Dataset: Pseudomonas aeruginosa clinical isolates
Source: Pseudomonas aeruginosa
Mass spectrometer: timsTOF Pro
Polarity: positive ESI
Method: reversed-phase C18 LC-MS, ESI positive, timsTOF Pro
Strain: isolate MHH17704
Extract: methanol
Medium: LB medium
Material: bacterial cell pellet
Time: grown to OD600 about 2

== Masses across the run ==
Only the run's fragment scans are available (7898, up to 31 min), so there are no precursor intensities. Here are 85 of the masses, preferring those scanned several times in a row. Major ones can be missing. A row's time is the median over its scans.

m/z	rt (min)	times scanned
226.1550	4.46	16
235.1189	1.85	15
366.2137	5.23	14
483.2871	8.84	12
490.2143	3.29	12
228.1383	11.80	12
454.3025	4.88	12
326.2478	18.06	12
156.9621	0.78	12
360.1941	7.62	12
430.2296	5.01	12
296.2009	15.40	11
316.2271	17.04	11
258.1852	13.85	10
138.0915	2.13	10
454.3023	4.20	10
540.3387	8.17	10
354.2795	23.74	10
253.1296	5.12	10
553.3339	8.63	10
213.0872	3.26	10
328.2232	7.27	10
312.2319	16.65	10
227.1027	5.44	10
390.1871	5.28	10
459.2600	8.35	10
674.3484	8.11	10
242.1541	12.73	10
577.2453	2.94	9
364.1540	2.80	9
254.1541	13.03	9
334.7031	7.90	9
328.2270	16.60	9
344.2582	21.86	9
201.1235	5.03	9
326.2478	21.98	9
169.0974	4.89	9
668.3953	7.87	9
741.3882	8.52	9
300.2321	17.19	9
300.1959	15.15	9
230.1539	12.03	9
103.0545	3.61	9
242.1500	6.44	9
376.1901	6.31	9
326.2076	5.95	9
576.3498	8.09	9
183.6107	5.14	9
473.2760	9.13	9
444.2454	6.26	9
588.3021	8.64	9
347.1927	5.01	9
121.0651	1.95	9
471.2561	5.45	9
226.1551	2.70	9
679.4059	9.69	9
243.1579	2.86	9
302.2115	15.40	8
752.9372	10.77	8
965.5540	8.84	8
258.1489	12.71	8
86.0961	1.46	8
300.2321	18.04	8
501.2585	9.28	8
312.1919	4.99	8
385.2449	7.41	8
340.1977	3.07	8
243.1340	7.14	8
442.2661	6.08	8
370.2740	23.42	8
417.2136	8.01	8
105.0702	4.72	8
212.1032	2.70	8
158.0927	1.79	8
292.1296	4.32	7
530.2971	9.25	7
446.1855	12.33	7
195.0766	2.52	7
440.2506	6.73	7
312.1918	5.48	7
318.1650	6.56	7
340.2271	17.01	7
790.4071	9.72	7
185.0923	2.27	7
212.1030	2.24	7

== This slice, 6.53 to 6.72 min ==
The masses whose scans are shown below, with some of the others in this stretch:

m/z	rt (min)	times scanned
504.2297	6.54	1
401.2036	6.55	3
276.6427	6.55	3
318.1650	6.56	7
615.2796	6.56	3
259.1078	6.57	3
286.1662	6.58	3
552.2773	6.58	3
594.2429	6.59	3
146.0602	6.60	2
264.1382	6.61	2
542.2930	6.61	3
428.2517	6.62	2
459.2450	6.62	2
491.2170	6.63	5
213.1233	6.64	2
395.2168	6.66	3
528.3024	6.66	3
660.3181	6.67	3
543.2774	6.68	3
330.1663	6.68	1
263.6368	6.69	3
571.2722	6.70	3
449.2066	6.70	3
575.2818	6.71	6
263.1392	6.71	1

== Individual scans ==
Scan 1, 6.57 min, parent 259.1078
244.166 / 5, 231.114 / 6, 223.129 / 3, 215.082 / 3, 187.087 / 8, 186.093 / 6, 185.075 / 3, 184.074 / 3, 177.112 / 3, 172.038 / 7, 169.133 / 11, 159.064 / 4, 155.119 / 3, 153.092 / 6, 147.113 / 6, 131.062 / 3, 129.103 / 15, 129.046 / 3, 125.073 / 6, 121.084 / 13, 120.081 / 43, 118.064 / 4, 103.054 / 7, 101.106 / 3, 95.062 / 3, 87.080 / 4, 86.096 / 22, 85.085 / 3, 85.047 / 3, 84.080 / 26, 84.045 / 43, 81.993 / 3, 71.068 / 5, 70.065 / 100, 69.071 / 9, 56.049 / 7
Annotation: Best ion formula, uncertain: C14H15N2O3+.
Assigned peaks:
  56.049 = C3H6N+
  69.071 = C5H9+
  70.065 = C4H8N+
  84.045 = C4H6NO+
  84.080 = C5H10N+
  103.054 = C8H7+
  120.081 = C8H10N+
  186.093 = C12H12NO+ (C2H3NO2 lost)
  187.087 = C11H11N2O+ (C3H4O2 lost)

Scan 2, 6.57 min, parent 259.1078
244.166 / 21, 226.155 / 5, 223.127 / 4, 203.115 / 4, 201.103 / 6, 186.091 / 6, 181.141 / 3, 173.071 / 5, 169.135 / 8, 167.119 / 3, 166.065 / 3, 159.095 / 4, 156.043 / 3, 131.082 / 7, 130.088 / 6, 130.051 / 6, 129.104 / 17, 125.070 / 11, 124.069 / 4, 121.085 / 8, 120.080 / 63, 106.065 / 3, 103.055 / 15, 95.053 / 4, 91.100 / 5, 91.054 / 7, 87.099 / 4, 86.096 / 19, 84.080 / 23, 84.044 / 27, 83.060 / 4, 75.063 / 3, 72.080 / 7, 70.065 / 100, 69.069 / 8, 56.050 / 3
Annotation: Best ion formula, uncertain: C14H15N2O3+.
Assigned peaks:
  70.065 = C4H8N+
  84.044 = C4H6NO+
  84.080 = C5H10N+
  91.054 = C7H7+
  103.055 = C8H7+
  120.080 = C8H10N+
  130.051 = C5H8NO3+
  173.071 = C10H9N2O+ (C4H6O2 lost)
  186.091 = C12H12NO+ (C2H3NO2 lost)
  201.103 = C12H13N2O+ (C2H2O2 lost)

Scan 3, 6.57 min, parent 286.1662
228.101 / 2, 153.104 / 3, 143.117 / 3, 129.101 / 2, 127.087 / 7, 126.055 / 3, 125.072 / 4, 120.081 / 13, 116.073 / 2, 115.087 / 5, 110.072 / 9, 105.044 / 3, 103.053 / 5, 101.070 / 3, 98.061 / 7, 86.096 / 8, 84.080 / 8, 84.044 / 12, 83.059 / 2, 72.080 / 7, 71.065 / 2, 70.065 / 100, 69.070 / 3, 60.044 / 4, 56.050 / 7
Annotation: Ranked ion formulas (unconfirmed): C15H20N5O+, score 0.59. The first would be C15H19N5O as [M+H]+. Under C15H20N5O+: fragment formulas: 127.087 C6H11N2O+, 120.081 C8H10N+, 115.087 C5H11N2O+, 110.072 C5H8N3+, 98.061 C5H8NO+, 86.096 C5H12N+, 84.080 C5H10N+, 84.044 C4H6NO+, 72.080 C4H10N+, 70.065 C4H8N+, 56.050 C3H6N+. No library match.

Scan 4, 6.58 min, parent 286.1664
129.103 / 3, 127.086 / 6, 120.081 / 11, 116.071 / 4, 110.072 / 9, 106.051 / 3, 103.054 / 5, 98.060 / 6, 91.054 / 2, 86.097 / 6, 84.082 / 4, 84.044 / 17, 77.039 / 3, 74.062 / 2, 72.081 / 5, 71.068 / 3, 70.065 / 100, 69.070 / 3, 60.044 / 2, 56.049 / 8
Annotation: Fragments with one fitting formula: 120.081 C8H10N+, 98.060 C5H8NO+, 86.097 C5H12N+, 84.044 C4H6NO+, 70.065 C4H8N+, 56.049 C3H6N+. Possible markers: 84.044 (glutamate or glutamine fragment), 70.065 (proline immonium). No formula scored well. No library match.

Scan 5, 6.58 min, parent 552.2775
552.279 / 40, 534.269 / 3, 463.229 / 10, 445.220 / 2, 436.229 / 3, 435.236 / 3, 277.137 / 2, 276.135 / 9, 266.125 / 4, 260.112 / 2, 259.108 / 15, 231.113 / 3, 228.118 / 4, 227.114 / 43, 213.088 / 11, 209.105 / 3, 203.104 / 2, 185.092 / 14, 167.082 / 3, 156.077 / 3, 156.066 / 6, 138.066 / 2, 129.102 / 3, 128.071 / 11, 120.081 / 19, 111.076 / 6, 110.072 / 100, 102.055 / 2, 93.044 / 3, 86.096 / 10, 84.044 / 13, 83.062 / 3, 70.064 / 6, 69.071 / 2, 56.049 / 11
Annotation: Best ion formula, uncertain: C24H38N7O8+. A better scan would help confirm this.
Assigned peaks:
  56.049 = C3H6N+
  70.064 = C4H8N+
  84.044 = C4H6NO+
  86.096 = C5H12N+
  110.072 = C5H8N3+
  120.081 = C8H10N+
  128.071 = C6H10NO2+
  156.066 = C7H10NO3+
  185.092 = C8H13N2O3+
  227.114 = C9H15N4O3+
  259.108 = C14H15N2O3+
  266.125 = C11H16N5O3+
  276.135 = C14H18N3O3+
  463.229 = C21H31N6O6+ (C3H7NO2 lost)
  552.279 = C24H38N7O8+ (precursor)

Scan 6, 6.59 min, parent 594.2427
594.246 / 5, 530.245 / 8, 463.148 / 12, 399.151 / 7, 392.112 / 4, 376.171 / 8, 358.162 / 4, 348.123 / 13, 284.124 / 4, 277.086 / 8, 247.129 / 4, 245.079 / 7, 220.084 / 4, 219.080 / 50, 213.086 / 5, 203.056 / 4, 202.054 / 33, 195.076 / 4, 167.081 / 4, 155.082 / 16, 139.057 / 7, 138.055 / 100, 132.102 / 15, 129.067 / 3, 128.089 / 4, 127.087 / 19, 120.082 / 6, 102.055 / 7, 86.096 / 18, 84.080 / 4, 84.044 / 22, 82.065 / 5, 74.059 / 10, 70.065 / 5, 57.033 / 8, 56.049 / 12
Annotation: Likely formula C23H39N5O11S ([M+H]+, ion C23H40N5O11S+).
Assigned peaks:
  56.049 = C3H6N+
  57.033 = C3H5O+
  70.065 = C4H8N+
  82.065 = C5H8N+
  84.044 = C4H6NO+
  86.096 = C5H12N+
  102.055 = C4H8NO2+
  127.087 = C6H11N2O+
  132.102 = C6H14NO2+
  138.055 = C7H8NO2+
  155.082 = C7H11N2O2+
  195.076 = C9H11N2O3+
  202.054 = C8H12NO3S+
  247.129 = C10H19N2O5+
  348.123 = C13H22N3O6S+
  358.162 = C15H24N3O7+
  376.171 = C15H26N3O8+
  392.112 = C14H22N3O8S+
  399.151 = C16H23N4O8+
  530.245 = C22H36N5O10+ (CH4OS lost)
  594.246 = C23H40N5O11S+ (precursor)

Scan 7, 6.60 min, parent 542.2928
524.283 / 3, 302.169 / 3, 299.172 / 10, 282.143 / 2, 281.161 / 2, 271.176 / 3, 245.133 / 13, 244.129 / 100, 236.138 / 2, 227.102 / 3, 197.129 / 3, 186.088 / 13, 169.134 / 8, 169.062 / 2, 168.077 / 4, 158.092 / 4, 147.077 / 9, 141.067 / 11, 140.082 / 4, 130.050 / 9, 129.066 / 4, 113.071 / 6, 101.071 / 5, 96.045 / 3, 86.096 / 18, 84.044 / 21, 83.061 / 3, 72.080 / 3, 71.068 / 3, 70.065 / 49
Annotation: Likely formula C23H39N7O8 ([M+H]+, ion C23H40N7O8+). Likely class: Polypeptides.
Candidates for C23H39N7O8 [M+H]+, with the chance of each:
  CC(C)CC(NC(=O)CNC(=O)C(N)CCC(N)=O)C(=O)N1CCCC1C(=O)NC(CCC(N)=O)C(=O)O (in silico) (10%)
  CCC(C)C(NC(=O)CNC(=O)C(N)CCC(N)=O)C(=O)N1CCCC1C(=O)NC(CCC(N)=O)C(=O)O (in silico) (3%)
  none of these (87%)
Assigned peaks:
  70.065 = C4H8N+
  84.044 = C4H6NO+
  86.096 = C5H12N+
  101.071 = C4H9N2O+
  113.071 = C5H9N2O+
  130.050 = C5H8NO3+
  140.082 = C6H10N3O+
  141.067 = C6H9N2O2+
  147.077 = C5H11N2O3+
  158.092 = C6H12N3O2+
  168.077 = C7H10N3O2+
  169.134 = C9H17N2O+
  186.088 = C7H12N3O3+
  244.129 = C10H18N3O4+

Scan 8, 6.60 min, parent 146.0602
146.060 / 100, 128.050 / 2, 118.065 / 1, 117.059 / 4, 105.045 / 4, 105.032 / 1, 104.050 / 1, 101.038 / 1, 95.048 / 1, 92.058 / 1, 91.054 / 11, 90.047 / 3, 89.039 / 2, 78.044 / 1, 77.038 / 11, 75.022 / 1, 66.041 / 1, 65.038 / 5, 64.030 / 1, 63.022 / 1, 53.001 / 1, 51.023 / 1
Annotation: Ion formula C9H8NO+; adduct and structure open. Likely class: Quinolines and derivatives.
Assigned peaks:
  51.023 = C4H3+ (C5H5NO lost)
  53.001 = C3HO+ (C6H7N lost)
  65.038 = C5H5+ (C4H3NO lost)
  77.038 = C6H5+ (C3H3NO lost)
  89.039 = C7H5+ (C2H3NO lost)
  90.047 = C7H6+•
  91.054 = C7H7+ (C2HNO lost)
  101.038 = C8H5+ (CH3NO lost)
  104.050 = C7H6N+ (C2H2O lost)
  128.050 = C9H6N+ (H2O lost)
  146.060 = C9H8NO+ (precursor)

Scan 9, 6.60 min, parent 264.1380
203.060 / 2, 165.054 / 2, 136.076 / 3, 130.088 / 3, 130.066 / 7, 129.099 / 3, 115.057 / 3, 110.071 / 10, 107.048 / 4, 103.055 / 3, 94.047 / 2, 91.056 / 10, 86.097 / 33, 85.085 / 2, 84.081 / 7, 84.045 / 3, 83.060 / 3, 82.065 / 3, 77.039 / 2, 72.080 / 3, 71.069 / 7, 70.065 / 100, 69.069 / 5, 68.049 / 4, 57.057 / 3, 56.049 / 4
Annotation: Ranked ion formulas (unconfirmed): C18H18NO+, score 0.94. Under C18H18NO+: assigned product ions: 130.066 C9H8N+, 84.081 C5H10N+, 70.065 C4H8N+, 69.069 C5H9+. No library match.

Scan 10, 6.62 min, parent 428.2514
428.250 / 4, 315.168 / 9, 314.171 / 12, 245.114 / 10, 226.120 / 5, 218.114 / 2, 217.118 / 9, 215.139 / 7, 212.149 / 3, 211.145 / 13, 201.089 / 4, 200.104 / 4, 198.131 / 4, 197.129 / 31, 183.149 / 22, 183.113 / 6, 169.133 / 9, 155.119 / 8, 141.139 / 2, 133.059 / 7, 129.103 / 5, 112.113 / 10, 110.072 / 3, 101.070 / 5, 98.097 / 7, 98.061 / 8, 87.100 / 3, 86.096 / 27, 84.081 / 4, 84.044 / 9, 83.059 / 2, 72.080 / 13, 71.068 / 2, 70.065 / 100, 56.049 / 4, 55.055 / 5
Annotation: Fragments with one fitting formula: 112.113 C7H14N+, 98.097 C6H12N+, 98.061 C5H8NO+, 86.096 C5H12N+, 84.044 C4H6NO+, 72.080 C4H10N+, 70.065 C4H8N+. Possible markers: 86.096 (leucine or isoleucine immonium), 70.065 (proline immonium). No formula scored well. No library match.

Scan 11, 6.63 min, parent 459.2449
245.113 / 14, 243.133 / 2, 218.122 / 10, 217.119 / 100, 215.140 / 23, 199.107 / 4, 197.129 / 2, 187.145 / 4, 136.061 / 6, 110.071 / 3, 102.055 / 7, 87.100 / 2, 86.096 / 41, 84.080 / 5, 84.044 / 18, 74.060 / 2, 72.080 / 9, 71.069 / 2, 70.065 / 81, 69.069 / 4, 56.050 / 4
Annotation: Ion formula C20H35N4O8+; adduct and structure open. Likely class: Polypeptides.
Assigned peaks:
  70.065 = C4H8N+
  72.080 = C4H10N+
  84.044 = C4H6NO+
  84.080 = C5H10N+
  86.096 = C5H12N+
  102.055 = C4H8NO2+
  136.061 = C4H10NO4+
  187.145 = C9H19N2O2+
  215.140 = C10H19N2O3+
  217.119 = C9H17N2O4+
  245.113 = C10H17N2O5+

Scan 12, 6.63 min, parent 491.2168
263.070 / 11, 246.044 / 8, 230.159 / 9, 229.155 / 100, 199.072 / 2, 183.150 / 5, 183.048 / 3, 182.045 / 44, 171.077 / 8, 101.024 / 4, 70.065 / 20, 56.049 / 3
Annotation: Ion formula C20H35N4O8S+; adduct and structure open. Likely class: Polypeptides.
Assigned peaks:
  70.065 = C4H8N+
  171.077 = C7H11N2O3+
  182.045 = C8H8NO4+
  183.150 = C10H19N2O+
  229.155 = C11H21N2O3+
  246.044 = C9H12NO5S+

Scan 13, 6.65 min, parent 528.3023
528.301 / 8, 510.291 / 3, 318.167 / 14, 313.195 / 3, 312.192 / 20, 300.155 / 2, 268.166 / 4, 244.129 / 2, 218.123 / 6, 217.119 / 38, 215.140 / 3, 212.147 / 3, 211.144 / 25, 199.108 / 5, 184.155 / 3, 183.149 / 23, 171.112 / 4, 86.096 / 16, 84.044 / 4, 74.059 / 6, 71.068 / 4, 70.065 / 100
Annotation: Likely formula C24H41N5O8 ([M+H]+, ion C24H42N5O8+). Likely class: Polypeptides.
Assigned peaks:
  70.065 = C4H8N+
  74.059 = C3H8NO+
  86.096 = C5H12N+
  183.149 = C10H19N2O+
  199.108 = C9H15N2O3+
  211.144 = C11H19N2O2+
  217.119 = C9H17N2O4+
  268.166 = C13H22N3O3+
  312.192 = C15H26N3O4+
  528.301 = C24H42N5O8+ (precursor)

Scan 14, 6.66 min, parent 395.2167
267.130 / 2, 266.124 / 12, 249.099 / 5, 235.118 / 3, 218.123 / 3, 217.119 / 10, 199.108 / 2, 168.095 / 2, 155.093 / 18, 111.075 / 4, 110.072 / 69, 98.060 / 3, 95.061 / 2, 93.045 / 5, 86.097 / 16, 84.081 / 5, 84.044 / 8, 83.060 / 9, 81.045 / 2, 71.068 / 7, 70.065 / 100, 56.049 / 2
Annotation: Fragments with one fitting formula: 155.093 C6H11N4O+, 110.072 C5H8N3+, 86.097 C5H12N+, 84.044 C4H6NO+, 70.065 C4H8N+. Possible markers: 110.072 (histidine immonium), 86.097 (leucine or isoleucine immonium), 70.065 (proline immonium). No formula scored well. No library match.

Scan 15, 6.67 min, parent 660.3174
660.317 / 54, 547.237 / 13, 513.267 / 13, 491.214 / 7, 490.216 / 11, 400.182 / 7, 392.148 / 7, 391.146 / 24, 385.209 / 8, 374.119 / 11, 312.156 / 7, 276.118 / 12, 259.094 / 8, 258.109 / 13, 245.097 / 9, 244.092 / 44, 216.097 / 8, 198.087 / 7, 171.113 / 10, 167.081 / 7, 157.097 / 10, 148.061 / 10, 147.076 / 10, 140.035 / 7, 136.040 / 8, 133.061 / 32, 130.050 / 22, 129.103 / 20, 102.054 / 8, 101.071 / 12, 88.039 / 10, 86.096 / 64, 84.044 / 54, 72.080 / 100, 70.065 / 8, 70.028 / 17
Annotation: Likely formula C27H45N7O12 ([M+H]+, ion C27H46N7O12+). Likely class: Polypeptides.
Candidates for C27H45N7O12 [M+H]+, with the chance of each:
  CCC(C)C(N)C(=O)NCC(=O)NC(C(=O)NC(CC(=O)O)C(=O)NC(CCC(N)=O)C(=O)NC(CCC(=O)O)C(=O)O)C(C)C (in silico) (21%)
  none of these (79%)
Assigned peaks:
  70.028 = C3H4NO+
  70.065 = C4H8N+
  72.080 = C4H10N+
  84.044 = C4H6NO+
  86.096 = C5H12N+
  88.039 = C3H6NO2+
  101.071 = C4H9N2O+
  129.103 = C6H13N2O+
  130.050 = C5H8NO3+
  133.061 = C4H9N2O3+
  136.040 = C7H6NO2+
  140.035 = C6H6NO3+
  147.076 = C5H11N2O3+
  148.061 = C5H10NO4+
  157.097 = C7H13N2O2+
  167.081 = C8H11N2O2+
  171.113 = C8H15N2O2+
  198.087 = C8H12N3O3+
  216.097 = C8H14N3O4+
  244.092 = C9H14N3O5+
  258.109 = C10H16N3O5+
  276.118 = C8H16N6O5+•
  312.156 = C14H22N3O5+
  391.146 = C14H23N4O9+
  490.216 = C19H32N5O10+
  491.214 = C22H35O12+
  547.237 = C21H35N6O11+
  660.317 = C27H46N7O12+ (precursor)

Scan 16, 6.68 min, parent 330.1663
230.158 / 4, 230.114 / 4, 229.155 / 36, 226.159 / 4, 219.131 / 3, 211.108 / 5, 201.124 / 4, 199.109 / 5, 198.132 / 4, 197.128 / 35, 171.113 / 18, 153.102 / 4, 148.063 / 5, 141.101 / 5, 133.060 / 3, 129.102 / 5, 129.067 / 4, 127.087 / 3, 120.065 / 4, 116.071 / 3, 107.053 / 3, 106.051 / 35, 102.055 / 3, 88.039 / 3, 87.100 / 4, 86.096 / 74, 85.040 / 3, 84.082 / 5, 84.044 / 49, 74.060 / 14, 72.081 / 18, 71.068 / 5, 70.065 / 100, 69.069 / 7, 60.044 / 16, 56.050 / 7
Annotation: Ion formula C14H24N3O6+; adduct and structure open.
Assigned peaks:
  56.050 = C3H6N+
  60.044 = C2H6NO+
  69.069 = C5H9+
  70.065 = C4H8N+
  72.081 = C4H10N+
  74.060 = C3H8NO+
  84.044 = C4H6NO+
  84.082 = C5H10N+
  86.096 = C5H12N+
  106.051 = C3H8NO3+
  129.102 = C6H13N2O+
  153.102 = C8H13N2O+
  171.113 = C8H15N2O2+
  197.128 = C10H17N2O2+
  211.108 = C10H15N2O3+
  229.155 = C11H21N2O3+
  230.114 = C9H16N3O4+

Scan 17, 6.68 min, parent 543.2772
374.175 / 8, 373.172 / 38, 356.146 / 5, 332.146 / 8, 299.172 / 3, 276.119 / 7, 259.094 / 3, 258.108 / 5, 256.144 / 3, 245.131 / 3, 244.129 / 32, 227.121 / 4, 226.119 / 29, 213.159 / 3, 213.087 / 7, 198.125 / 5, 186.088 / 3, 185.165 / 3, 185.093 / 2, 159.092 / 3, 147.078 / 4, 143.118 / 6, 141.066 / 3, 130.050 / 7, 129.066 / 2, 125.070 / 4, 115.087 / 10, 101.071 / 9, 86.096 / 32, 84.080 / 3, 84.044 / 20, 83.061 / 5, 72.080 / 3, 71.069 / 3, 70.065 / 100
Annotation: Likely formula C23H38N6O9 ([M+H]+, ion C23H39N6O9+).
Candidates for C23H38N6O9 [M+H]+, with the chance of each:
  CCC(C)C(NC(=O)CN)C(=O)N1CCCC1C(=O)NC(CCC(N)=O)C(=O)NC(CCC(=O)O)C(=O)O (in silico) (10%)
  CC(C)CC(NC(=O)CN)C(=O)N1CCCC1C(=O)NC(CCC(N)=O)C(=O)NC(CCC(=O)O)C(=O)O (in silico) (7%)
  none of these (83%)
Assigned peaks:
  70.065 = C4H8N+
  83.061 = C4H7N2+
  84.044 = C4H6NO+
  86.096 = C5H12N+
  101.071 = C4H9N2O+
  115.087 = C5H11N2O+
  130.050 = C5H8NO3+
  143.118 = C7H15N2O+
  198.125 = C9H16N3O2+
  213.087 = C9H13N2O4+
  226.119 = C10H16N3O3+
  244.129 = C10H18N3O4+
  258.108 = C10H16N3O5+
  276.119 = C10H18N3O6+
  332.146 = C13H22N3O7+
  356.146 = C15H22N3O7+
  373.172 = C15H25N4O7+

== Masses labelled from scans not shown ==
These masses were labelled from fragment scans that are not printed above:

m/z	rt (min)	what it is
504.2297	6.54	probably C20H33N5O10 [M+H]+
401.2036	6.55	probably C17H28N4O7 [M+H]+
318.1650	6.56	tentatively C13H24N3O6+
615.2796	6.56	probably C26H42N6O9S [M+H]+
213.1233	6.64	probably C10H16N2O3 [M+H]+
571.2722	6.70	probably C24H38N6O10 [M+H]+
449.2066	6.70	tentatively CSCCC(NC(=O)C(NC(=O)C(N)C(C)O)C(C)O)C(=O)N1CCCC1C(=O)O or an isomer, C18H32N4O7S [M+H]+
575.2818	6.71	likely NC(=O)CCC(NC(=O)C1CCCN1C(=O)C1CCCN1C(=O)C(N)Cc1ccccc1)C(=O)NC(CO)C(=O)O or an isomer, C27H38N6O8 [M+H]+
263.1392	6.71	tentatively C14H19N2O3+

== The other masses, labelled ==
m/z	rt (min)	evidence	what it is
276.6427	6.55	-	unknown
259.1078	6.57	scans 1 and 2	tentatively C14H15N2O3+
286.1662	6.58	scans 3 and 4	unknown
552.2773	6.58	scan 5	tentatively C24H38N7O8+
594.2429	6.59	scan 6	probably C23H39N5O11S [M+H]+
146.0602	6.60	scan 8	C9H8NO+
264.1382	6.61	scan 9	unknown
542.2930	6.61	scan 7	probably C23H39N7O8 [M+H]+
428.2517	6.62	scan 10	unknown
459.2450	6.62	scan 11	C20H35N4O8+
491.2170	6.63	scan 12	C20H35N4O8S+
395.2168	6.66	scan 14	unknown
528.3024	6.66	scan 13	probably C24H41N5O8 [M+H]+
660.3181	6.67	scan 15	probably C27H45N7O12 [M+H]+
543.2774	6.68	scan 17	probably C23H38N6O9 [M+H]+
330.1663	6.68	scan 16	C14H24N3O6+
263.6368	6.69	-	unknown